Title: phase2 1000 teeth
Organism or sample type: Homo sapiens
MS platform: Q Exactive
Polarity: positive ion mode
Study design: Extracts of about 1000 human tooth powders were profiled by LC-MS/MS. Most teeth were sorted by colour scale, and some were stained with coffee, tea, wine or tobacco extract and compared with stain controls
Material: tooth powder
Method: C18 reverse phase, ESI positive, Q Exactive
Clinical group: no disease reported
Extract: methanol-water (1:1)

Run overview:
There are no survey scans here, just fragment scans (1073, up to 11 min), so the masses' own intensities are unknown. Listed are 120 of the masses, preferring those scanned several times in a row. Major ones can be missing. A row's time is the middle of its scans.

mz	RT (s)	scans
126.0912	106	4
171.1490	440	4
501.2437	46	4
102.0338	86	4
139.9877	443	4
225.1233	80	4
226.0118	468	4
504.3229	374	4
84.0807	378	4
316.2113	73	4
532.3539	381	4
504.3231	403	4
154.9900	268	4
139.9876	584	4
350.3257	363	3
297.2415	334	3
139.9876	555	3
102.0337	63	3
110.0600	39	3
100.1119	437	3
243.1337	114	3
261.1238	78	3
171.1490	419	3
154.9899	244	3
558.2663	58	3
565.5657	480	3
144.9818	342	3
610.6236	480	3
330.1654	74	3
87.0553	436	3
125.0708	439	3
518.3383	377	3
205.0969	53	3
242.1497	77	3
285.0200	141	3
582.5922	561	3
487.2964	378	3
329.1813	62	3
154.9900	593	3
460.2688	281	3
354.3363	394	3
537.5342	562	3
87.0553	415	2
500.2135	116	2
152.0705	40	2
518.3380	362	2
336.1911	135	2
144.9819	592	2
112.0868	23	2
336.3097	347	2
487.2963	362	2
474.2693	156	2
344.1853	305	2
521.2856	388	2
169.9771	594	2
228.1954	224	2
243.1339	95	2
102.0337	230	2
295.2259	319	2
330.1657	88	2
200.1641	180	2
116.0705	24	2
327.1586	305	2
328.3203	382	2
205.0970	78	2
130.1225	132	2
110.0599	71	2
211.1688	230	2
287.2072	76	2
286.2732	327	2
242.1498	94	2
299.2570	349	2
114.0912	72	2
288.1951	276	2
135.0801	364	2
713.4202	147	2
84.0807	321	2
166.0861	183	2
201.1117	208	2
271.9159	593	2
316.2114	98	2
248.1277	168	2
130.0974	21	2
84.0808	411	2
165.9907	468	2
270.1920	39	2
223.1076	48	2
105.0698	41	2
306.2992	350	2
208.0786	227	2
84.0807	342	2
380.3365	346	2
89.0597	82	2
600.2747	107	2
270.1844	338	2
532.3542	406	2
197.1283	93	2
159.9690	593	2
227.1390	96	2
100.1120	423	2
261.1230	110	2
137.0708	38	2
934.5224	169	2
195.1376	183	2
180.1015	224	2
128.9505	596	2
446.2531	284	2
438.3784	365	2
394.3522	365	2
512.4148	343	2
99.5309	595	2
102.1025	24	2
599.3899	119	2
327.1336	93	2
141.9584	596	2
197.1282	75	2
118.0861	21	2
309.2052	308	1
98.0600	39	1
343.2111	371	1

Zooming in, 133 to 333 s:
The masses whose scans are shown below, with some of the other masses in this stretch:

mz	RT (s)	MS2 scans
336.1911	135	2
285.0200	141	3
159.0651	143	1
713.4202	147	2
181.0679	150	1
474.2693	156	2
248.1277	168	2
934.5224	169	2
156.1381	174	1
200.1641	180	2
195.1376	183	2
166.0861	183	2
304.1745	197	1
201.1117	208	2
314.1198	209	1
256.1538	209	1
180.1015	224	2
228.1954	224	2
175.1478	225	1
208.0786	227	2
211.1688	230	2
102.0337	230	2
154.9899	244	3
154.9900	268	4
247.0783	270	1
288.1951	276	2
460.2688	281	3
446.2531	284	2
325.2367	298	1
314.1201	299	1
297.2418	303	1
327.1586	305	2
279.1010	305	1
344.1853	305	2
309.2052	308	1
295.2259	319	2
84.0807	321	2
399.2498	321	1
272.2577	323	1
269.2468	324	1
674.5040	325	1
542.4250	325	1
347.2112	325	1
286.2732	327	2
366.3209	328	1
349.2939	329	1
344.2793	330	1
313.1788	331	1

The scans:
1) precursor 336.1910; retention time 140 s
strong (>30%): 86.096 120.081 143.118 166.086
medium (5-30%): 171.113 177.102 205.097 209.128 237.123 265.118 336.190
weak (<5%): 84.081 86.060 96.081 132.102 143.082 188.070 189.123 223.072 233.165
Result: Ion C17H26N3O4+, likely [M+H]+ of C17H25N3O4; structure open.
Peaks: 336.190 C17H26N3O4+ precursor; 265.118 C13H17N2O4+ loss of C4H9N; 237.123 C12H17N2O3+ loss of C5H9NO; 209.128 C11H17N2O2+; 205.097 C11H13N2O2+; 177.102 C10H13N2O+; 171.113 C8H15N2O2+; 166.086 C9H12NO2+; 143.118 C7H15N2O+; 120.081 C8H10N+; 86.096 C5H12N+
Structure candidates for C17H25N3O4 [M+H]+, most likely first: Gly-Leu-Phe, CC(C)CC(NC(=O)CN)C(=O)NC(Cc1ccccc1)C(=O)O, p=0.20; Leu-Gly-Phe, CC(C)CC(N)C(=O)NCC(=O)NC(Cc1ccccc1)C(=O)O, p=0.05; Val-Ala-Phe, CC(NC(=O)C(N)C(C)C)C(=O)NC(Cc1ccccc1)C(=O)O, p=0.04; something else, p=0.71

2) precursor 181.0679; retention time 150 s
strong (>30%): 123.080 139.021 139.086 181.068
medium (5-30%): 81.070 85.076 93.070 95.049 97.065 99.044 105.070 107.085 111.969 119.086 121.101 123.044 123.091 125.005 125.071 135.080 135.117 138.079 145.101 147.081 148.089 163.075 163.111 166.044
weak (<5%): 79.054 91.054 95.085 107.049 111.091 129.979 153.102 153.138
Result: Ion formula C10H13OS+; adduct and structure open.
Peaks: 181.068 C10H13OS+ precursor; 147.081 C10H11O+ loss of H2S; 139.021 C7H7OS+ loss of C3H6; 135.080 C9H11O+ loss of CH2S; 125.005 C6H5OS+ loss of C4H8; 123.080 C8H11O+ loss of C2H2S; 121.101 C9H13+ loss of COS; 119.086 C9H11+ loss of CH2OS; 107.085 C8H11+ loss of C2H2OS; 105.070 C8H9+ loss of C2H4OS; 97.065 C6H9O+ loss of C4H4S; 95.049 C6H7O+ loss of C4H6S; 93.070 C7H9+ loss of C3H4OS; 91.054 C7H7+ loss of C3H6OS; 81.070 C6H9+ loss of C4H4OS; 79.054 C6H7+

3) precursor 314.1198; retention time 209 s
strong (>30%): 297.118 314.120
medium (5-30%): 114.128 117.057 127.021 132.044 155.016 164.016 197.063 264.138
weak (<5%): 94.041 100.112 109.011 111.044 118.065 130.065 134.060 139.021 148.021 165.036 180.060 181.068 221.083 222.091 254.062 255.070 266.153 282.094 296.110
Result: Best formula C18H19NO2S as [M+H]+; not identified further.
Peaks: 314.120 C18H20NO2S+ precursor; 297.118 C18H19NOS+•; 266.153 C18H20NO+ loss of OS; 264.138 C18H18NO+ loss of H2OS; 197.063 C10H13O2S+; 164.016 C8H6NOS+; 155.016 C7H7O2S+; 132.044 C8H6NO+; 127.021 C6H7OS+; 117.057 C8H7N+•

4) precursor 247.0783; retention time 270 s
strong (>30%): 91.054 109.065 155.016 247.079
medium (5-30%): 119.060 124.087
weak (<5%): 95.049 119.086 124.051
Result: Ion formula C14H15O2S+; adduct and structure open.
Peaks: 247.079 C14H15O2S+ precursor; 155.016 C7H7O2S+ loss of C7H8; 109.065 C7H9O+; 91.054 C7H7+

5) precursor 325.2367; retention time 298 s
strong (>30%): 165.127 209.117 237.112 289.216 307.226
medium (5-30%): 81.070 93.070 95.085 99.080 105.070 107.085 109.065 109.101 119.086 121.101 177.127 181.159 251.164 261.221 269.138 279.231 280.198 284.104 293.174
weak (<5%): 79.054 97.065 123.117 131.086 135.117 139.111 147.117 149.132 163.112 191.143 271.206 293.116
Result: Ion C19H33O4+, likely [M+H]+ of C19H32O4; structure open.
Peaks: 307.226 C19H31O3+ loss of H2O; 289.216 C19H29O2+ loss of 2 H2O; 279.231 C18H31O2+ loss of CH2O2; 261.221 C18H29O+ loss of CH2O2 + H2O; 251.164 C15H23O3+ loss of C4H10O; 209.117 C12H17O3+; 191.143 C13H19O+; 181.159 C12H21O+; 177.127 C12H17O+; 165.127 C11H17O+; 163.112 C11H15O+; 147.117 C11H15+; 139.111 C9H15O+; 121.101 C9H13+; 119.086 C9H11+; 109.101 C8H13+; 109.065 C7H9O+; 107.085 C8H11+; 105.070 C8H9+; 99.080 C6H11O+; 95.085 C7H11+; 93.070 C7H9+; 81.070 C6H9+

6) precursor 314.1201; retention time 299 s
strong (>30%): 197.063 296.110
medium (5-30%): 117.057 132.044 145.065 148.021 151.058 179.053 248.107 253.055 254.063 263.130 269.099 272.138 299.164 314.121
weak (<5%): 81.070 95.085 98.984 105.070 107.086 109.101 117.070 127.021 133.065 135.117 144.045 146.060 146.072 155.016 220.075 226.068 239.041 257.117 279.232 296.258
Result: Ion C18H20NO2S+, likely [M+H]+ of C18H19NO2S; structure open.
Peaks: 314.121 C18H20NO2S+ precursor; 296.110 C18H18NOS+ loss of H2O; 269.099 C17H17OS+ loss of CH3NO; 263.130 C18H17NO+•; 254.063 C15H12NOS+ loss of C3H8O; 248.107 C17H14NO+; 197.063 C10H13O2S+; 179.053 C10H11OS+; 151.058 C9H11S+; 148.021 C8H6NS+; 145.065 C10H9O+; 133.065 C9H9O+; 132.044 C8H6NO+; 117.070 C9H9+; 95.085 C7H11+

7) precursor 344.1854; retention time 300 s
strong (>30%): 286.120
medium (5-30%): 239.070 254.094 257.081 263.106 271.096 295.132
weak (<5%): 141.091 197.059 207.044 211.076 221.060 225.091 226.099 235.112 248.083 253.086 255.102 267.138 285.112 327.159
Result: Ion C20H26NO4+, likely [M+NH4]+ of C20H22O4; structure open.
Peaks: 295.132 C19H19O3+; 286.120 C17H18O4+•; 271.096 C16H15O4+ loss of C4H11N; 263.106 C18H15O2+; 257.081 C15H13O4+ loss of C5H13N
Structure candidates for C20H22O4 [M+NH4]+, most likely first: Dehydrodieugenol, C=CCc1cc(OC)c(O)c(-c2cc(CC=C)cc(OC)c2O)c1, p=0.49; C=CCc1cc(OC)c(O)cc1-c1cc(O)c(OC)cc1CC=C, p=0.05; C=CCc1cc(OC)c(O)c(-c2cc(CC=C)c(O)c(OC)c2)c1, p=0.05; C=CCc1cc(O)c(O)c(-c2cc(CC=C)cc(OC)c2OC)c1, p=0.03; C=CCc1cc(-c2cc(CC=C)c(O)c(OC)c2)cc(OC)c1O, p=0.03; something else, p=0.35

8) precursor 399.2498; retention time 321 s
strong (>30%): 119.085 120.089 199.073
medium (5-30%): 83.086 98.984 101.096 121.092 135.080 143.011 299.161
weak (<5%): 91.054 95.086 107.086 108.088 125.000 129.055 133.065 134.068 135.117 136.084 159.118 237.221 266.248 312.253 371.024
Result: C18H39O7P, seen as [M+H]+; assigned to Tri(butoxyethyl)phosphate, CCCCOCCOP(=O)(OCCOCCCC)OCCOCCCC.
Peaks: 299.161 C12H28O6P+; 199.073 C6H16O5P+; 143.011 C2H8O5P+; 135.080 C9H11O+; 133.065 C9H9O+; 119.085 C9H11+; 101.096 C6H13O+; 98.984 H4O4P+; 83.086 C6H11+
Structure candidates for C18H39O7P [M+H]+, most likely first: Tri(butoxyethyl)phosphate, CCCCOCCOP(=O)(OCCOCCCC)OCCOCCCC, p=0.92; something else, p=0.08

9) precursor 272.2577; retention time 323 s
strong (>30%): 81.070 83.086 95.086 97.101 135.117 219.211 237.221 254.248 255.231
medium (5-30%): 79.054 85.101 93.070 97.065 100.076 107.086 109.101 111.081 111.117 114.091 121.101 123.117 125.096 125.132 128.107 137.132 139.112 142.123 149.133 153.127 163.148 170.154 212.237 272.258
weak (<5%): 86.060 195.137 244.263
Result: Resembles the [M+H]+ spectrum of 16-hydroxypalmitic acid (O=C(O)CCCCCCCCCCCCCCCO, m/z 273.2424); the precursor differs by +HN -O. So [M+H]+ of C16H33NO2. Most simply O replaced by NH (such as acid to amide), position undetermined. The scaffold is a hypothesis.
Peaks: 272.258 C16H34NO2+ precursor; 255.231 C16H31O2+ loss of NH3; 254.248 C16H32NO+ loss of H2O; 237.221 C16H29O+ loss of H2O + NH3; 219.211 C16H27+ loss of 2 H2O + NH3; 170.154 C10H20NO+; 149.133 C11H17+; 142.123 C8H16NO+; 139.112 C9H15O+; 137.132 C10H17+; 135.117 C10H15+; 128.107 C7H14NO+; 125.132 C9H17+; 125.096 C8H13O+; 123.117 C9H15+; 121.101 C9H13+; 114.091 C6H12NO+; 111.117 C8H15+; 111.081 C7H11O+; 109.101 C8H13+; 107.086 C8H11+; 100.076 C5H10NO+; 97.101 C7H13+; 97.065 C6H9O+; 95.086 C7H11+; 93.070 C7H9+; 85.101 C6H13+; 83.086 C6H11+; 81.070 C6H9+; 79.054 C6H7+

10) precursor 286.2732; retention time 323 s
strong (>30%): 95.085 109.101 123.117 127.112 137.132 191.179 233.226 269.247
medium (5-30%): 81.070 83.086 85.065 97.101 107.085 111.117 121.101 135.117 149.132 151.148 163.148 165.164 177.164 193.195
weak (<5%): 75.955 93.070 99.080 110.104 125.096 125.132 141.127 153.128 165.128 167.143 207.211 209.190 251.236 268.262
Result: Ion C17H36NO2+, likely [M+NH4]+ of C17H32O2; structure open.
Peaks: 269.247 C17H33O2+ loss of NH3; 233.226 C17H29+ loss of 2 H2O + NH3; 193.195 C14H25+; 191.179 C14H23+; 151.148 C11H19+; 149.132 C11H17+; 137.132 C10H17+; 135.117 C10H15+; 127.112 C8H15O+; 125.132 C9H17+; 123.117 C9H15+; 121.101 C9H13+; 111.117 C8H15+; 109.101 C8H13+; 107.085 C8H11+; 99.080 C6H11O+; 97.101 C7H13+; 95.085 C7H11+; 93.070 C7H9+; 85.065 C5H9O+; 83.086 C6H11+; 81.070 C6H9+

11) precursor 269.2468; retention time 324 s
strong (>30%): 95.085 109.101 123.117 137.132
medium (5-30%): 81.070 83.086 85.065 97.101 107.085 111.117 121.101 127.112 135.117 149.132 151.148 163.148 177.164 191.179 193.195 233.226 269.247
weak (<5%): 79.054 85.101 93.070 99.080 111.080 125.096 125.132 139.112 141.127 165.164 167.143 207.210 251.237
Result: Comes out with scan 10, and the two masses fit one molecule, C17H32O2, as [M+NH4]+ there and [M+H]+ here. So this ion is probably C17H33O2+.
Peaks: 269.247 C17H33O2+ precursor; 233.226 C17H29+ loss of 2 H2O; 193.195 C14H25+ loss of C3H8O2; 191.179 C14H23+; 151.148 C11H19+; 137.132 C10H17+; 135.117 C10H15+; 127.112 C8H15O+; 125.132 C9H17+; 123.117 C9H15+; 121.101 C9H13+; 111.117 C8H15+; 109.101 C8H13+; 107.085 C8H11+; 99.080 C6H11O+; 97.101 C7H13+; 95.085 C7H11+; 93.070 C7H9+; 85.065 C5H9O+; 83.086 C6H11+; 81.070 C6H9+

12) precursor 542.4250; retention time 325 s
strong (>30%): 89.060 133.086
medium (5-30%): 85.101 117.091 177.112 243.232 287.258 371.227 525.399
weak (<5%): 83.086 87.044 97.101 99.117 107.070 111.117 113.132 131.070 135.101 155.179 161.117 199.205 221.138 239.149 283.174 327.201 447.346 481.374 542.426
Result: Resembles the [M+NH4]+ spectrum of Polidocanol (CCCCCCCCCCCCOCCOCCOCCOCCOCCOCCOCCOCCOCCO, m/z 600.4681); the precursor differs by -C3H6O. Formula C27H56O9, [M+NH4]+. The link is tentative.
Peaks: 542.426 C27H60NO9+ precursor; 525.399 C27H57O9+ loss of NH3; 371.227 C16H35O9+; 327.201 C14H31O8+; 283.174 C12H27O7+; 243.232 C15H31O2+; 239.149 C10H23O6+; 221.138 C10H21O5+; 199.205 C13H27O+; 177.112 C8H17O4+; 161.117 C8H17O3+; 155.179 C11H23+; 135.101 C6H15O3+; 133.086 C6H13O3+; 131.070 C6H11O3+; 117.091 C6H13O2+; 113.132 C8H17+; 111.117 C8H15+; 107.070 C4H11O3+; 99.117 C7H15+; 97.101 C7H13+; 89.060 C4H9O2+; 87.044 C4H7O2+; 85.101 C6H13+; 83.086 C6H11+

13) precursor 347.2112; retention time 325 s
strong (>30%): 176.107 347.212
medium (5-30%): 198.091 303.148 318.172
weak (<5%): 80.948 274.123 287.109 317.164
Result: Ion C23H27N2O+, likely [M+H]+ of C23H26N2O; structure open.
Peaks: 347.212 C23H27N2O+ precursor; 318.172 C21H22N2O+•; 303.148 C20H19N2O+ loss of C3H8; 198.091 C13H12NO+; 176.107 C11H14NO+

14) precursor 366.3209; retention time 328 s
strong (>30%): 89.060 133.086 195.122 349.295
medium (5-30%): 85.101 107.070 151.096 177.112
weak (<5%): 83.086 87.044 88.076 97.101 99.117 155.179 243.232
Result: Ion C19H44NO5+, likely [M+NH4]+ of C19H40O5; structure open.
Peaks: 349.295 C19H41O5+ loss of NH3; 195.122 C8H19O5+; 151.096 C6H15O4+; 107.070 C4H11O3+; 85.101 C6H13+
Structure candidates for C19H40O5 [M+NH4]+, most likely first: 2-[2-[2-(2-undecoxyethoxy)ethoxy]ethoxy]ethanol, CCCCCCCCCCCOCCOCCOCCOCCO, p=0.49; something else, p=0.51

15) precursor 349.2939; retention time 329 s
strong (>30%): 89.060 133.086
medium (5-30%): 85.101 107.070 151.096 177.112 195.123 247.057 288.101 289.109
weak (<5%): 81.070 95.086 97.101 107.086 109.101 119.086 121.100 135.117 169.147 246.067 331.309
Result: Appears at about the same time as scan 14, and the two masses fit one molecule, C19H40O5, as [M+NH4]+ there and [M+H]+ here. So this ion is probably C19H41O5+.
Peaks: 195.123 C8H19O5+; 151.096 C6H15O4+; 107.070 C4H11O3+; 85.101 C6H13+

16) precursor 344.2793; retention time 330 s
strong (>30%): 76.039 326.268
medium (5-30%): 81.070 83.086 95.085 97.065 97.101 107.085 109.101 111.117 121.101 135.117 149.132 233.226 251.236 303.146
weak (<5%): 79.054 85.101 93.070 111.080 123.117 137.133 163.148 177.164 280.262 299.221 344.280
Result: Ion formula C19H38NO4+; adduct and structure open. Class: Carboxylic acids and derivatives.
Peaks: 344.280 C19H38NO4+ precursor; 326.268 C19H36NO3+ loss of H2O; 251.236 C17H31O+ loss of C2H7NO3; 233.226 C17H29+; 149.132 C11H17+; 135.117 C10H15+; 121.101 C9H13+; 111.117 C8H15+; 109.101 C8H13+; 107.085 C8H11+; 97.101 C7H13+; 97.065 C6H9O+; 95.085 C7H11+; 93.070 C7H9+; 83.086 C6H11+; 81.070 C6H9+; 76.039 C2H6NO2+

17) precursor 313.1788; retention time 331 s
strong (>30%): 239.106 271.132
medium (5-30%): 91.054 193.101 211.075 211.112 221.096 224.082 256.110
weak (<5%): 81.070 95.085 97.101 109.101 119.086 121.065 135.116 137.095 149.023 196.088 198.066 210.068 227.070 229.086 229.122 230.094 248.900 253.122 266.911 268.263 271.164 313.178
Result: Ion formula C20H25O3+; adduct and structure open.
Peaks: 313.178 C20H25O3+ precursor; 271.132 C17H19O3+ loss of C3H6; 239.106 C16H15O2+ loss of C4H10O; 211.112 C15H15O+; 211.075 C14H11O2+; 193.101 C15H13+; 149.023 C8H5O3+; 91.054 C7H7+

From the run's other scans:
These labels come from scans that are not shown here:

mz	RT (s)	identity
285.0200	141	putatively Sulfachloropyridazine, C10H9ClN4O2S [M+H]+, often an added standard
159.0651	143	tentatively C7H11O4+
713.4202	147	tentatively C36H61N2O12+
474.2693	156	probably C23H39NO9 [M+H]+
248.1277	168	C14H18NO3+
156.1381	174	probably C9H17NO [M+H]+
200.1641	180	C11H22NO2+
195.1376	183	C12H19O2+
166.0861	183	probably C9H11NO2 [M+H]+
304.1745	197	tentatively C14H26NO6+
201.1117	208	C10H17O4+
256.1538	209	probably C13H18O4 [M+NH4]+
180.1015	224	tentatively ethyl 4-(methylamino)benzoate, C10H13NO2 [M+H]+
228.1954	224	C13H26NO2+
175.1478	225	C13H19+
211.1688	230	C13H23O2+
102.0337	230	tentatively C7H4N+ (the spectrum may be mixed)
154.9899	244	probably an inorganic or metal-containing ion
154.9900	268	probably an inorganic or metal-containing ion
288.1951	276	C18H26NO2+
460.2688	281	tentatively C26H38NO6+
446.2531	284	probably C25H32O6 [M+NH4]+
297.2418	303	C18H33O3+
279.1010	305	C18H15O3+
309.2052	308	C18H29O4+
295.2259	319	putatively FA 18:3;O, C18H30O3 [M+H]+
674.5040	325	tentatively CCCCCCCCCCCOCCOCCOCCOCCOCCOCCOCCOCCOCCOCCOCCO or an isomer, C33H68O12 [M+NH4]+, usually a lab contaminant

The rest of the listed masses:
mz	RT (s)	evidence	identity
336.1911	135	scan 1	probably C17H25N3O4 [M+H]+
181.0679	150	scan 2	C10H13OS+
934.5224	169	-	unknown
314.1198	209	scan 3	probably C18H19NO2S [M+H]+
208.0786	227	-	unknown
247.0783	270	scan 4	C14H15O2S+
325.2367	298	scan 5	probably C19H32O4 [M+H]+
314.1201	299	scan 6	probably C18H19NO2S [M+H]+
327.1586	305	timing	probably [M+H]+ of the molecule that gives 344.1853 (C20H22O4)
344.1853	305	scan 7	probably C20H22O4 [M+NH4]+
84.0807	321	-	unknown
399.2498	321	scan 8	Tri(butoxyethyl)phosphate, C18H39O7P [M+H]+, usually a lab contaminant
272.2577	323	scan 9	probably C16H33NO2 [M+H]+
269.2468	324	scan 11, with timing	probably [M+H]+ of the molecule that gives 286.2732 (C17H32O2)
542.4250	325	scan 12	probably C27H56O9 [M+NH4]+, in a PEG-type series, so probably a contaminant
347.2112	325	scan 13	probably C23H26N2O [M+H]+
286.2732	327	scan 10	probably C17H32O2 [M+NH4]+
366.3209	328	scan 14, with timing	probably [M+NH4]+ of the molecule that gives 349.2939 (C19H40O5)
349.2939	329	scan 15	probably C19H40O5 [M+H]+
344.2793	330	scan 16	C19H38NO4+
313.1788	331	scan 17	C20H25O3+

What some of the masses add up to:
- At 305 s, 2 masses probably come from one molecule, C20H22O4: 344.1853 [M+NH4]+ and 327.1586 [M+H]+.
- At 327 s, 2 masses probably come from one molecule, C17H32O2: 286.2732 [M+NH4]+ and 269.2468 [M+H]+.
- At 329 s, 2 masses probably come from one molecule, C19H40O5: 349.2939 [M+H]+ and 366.3209 [M+NH4]+.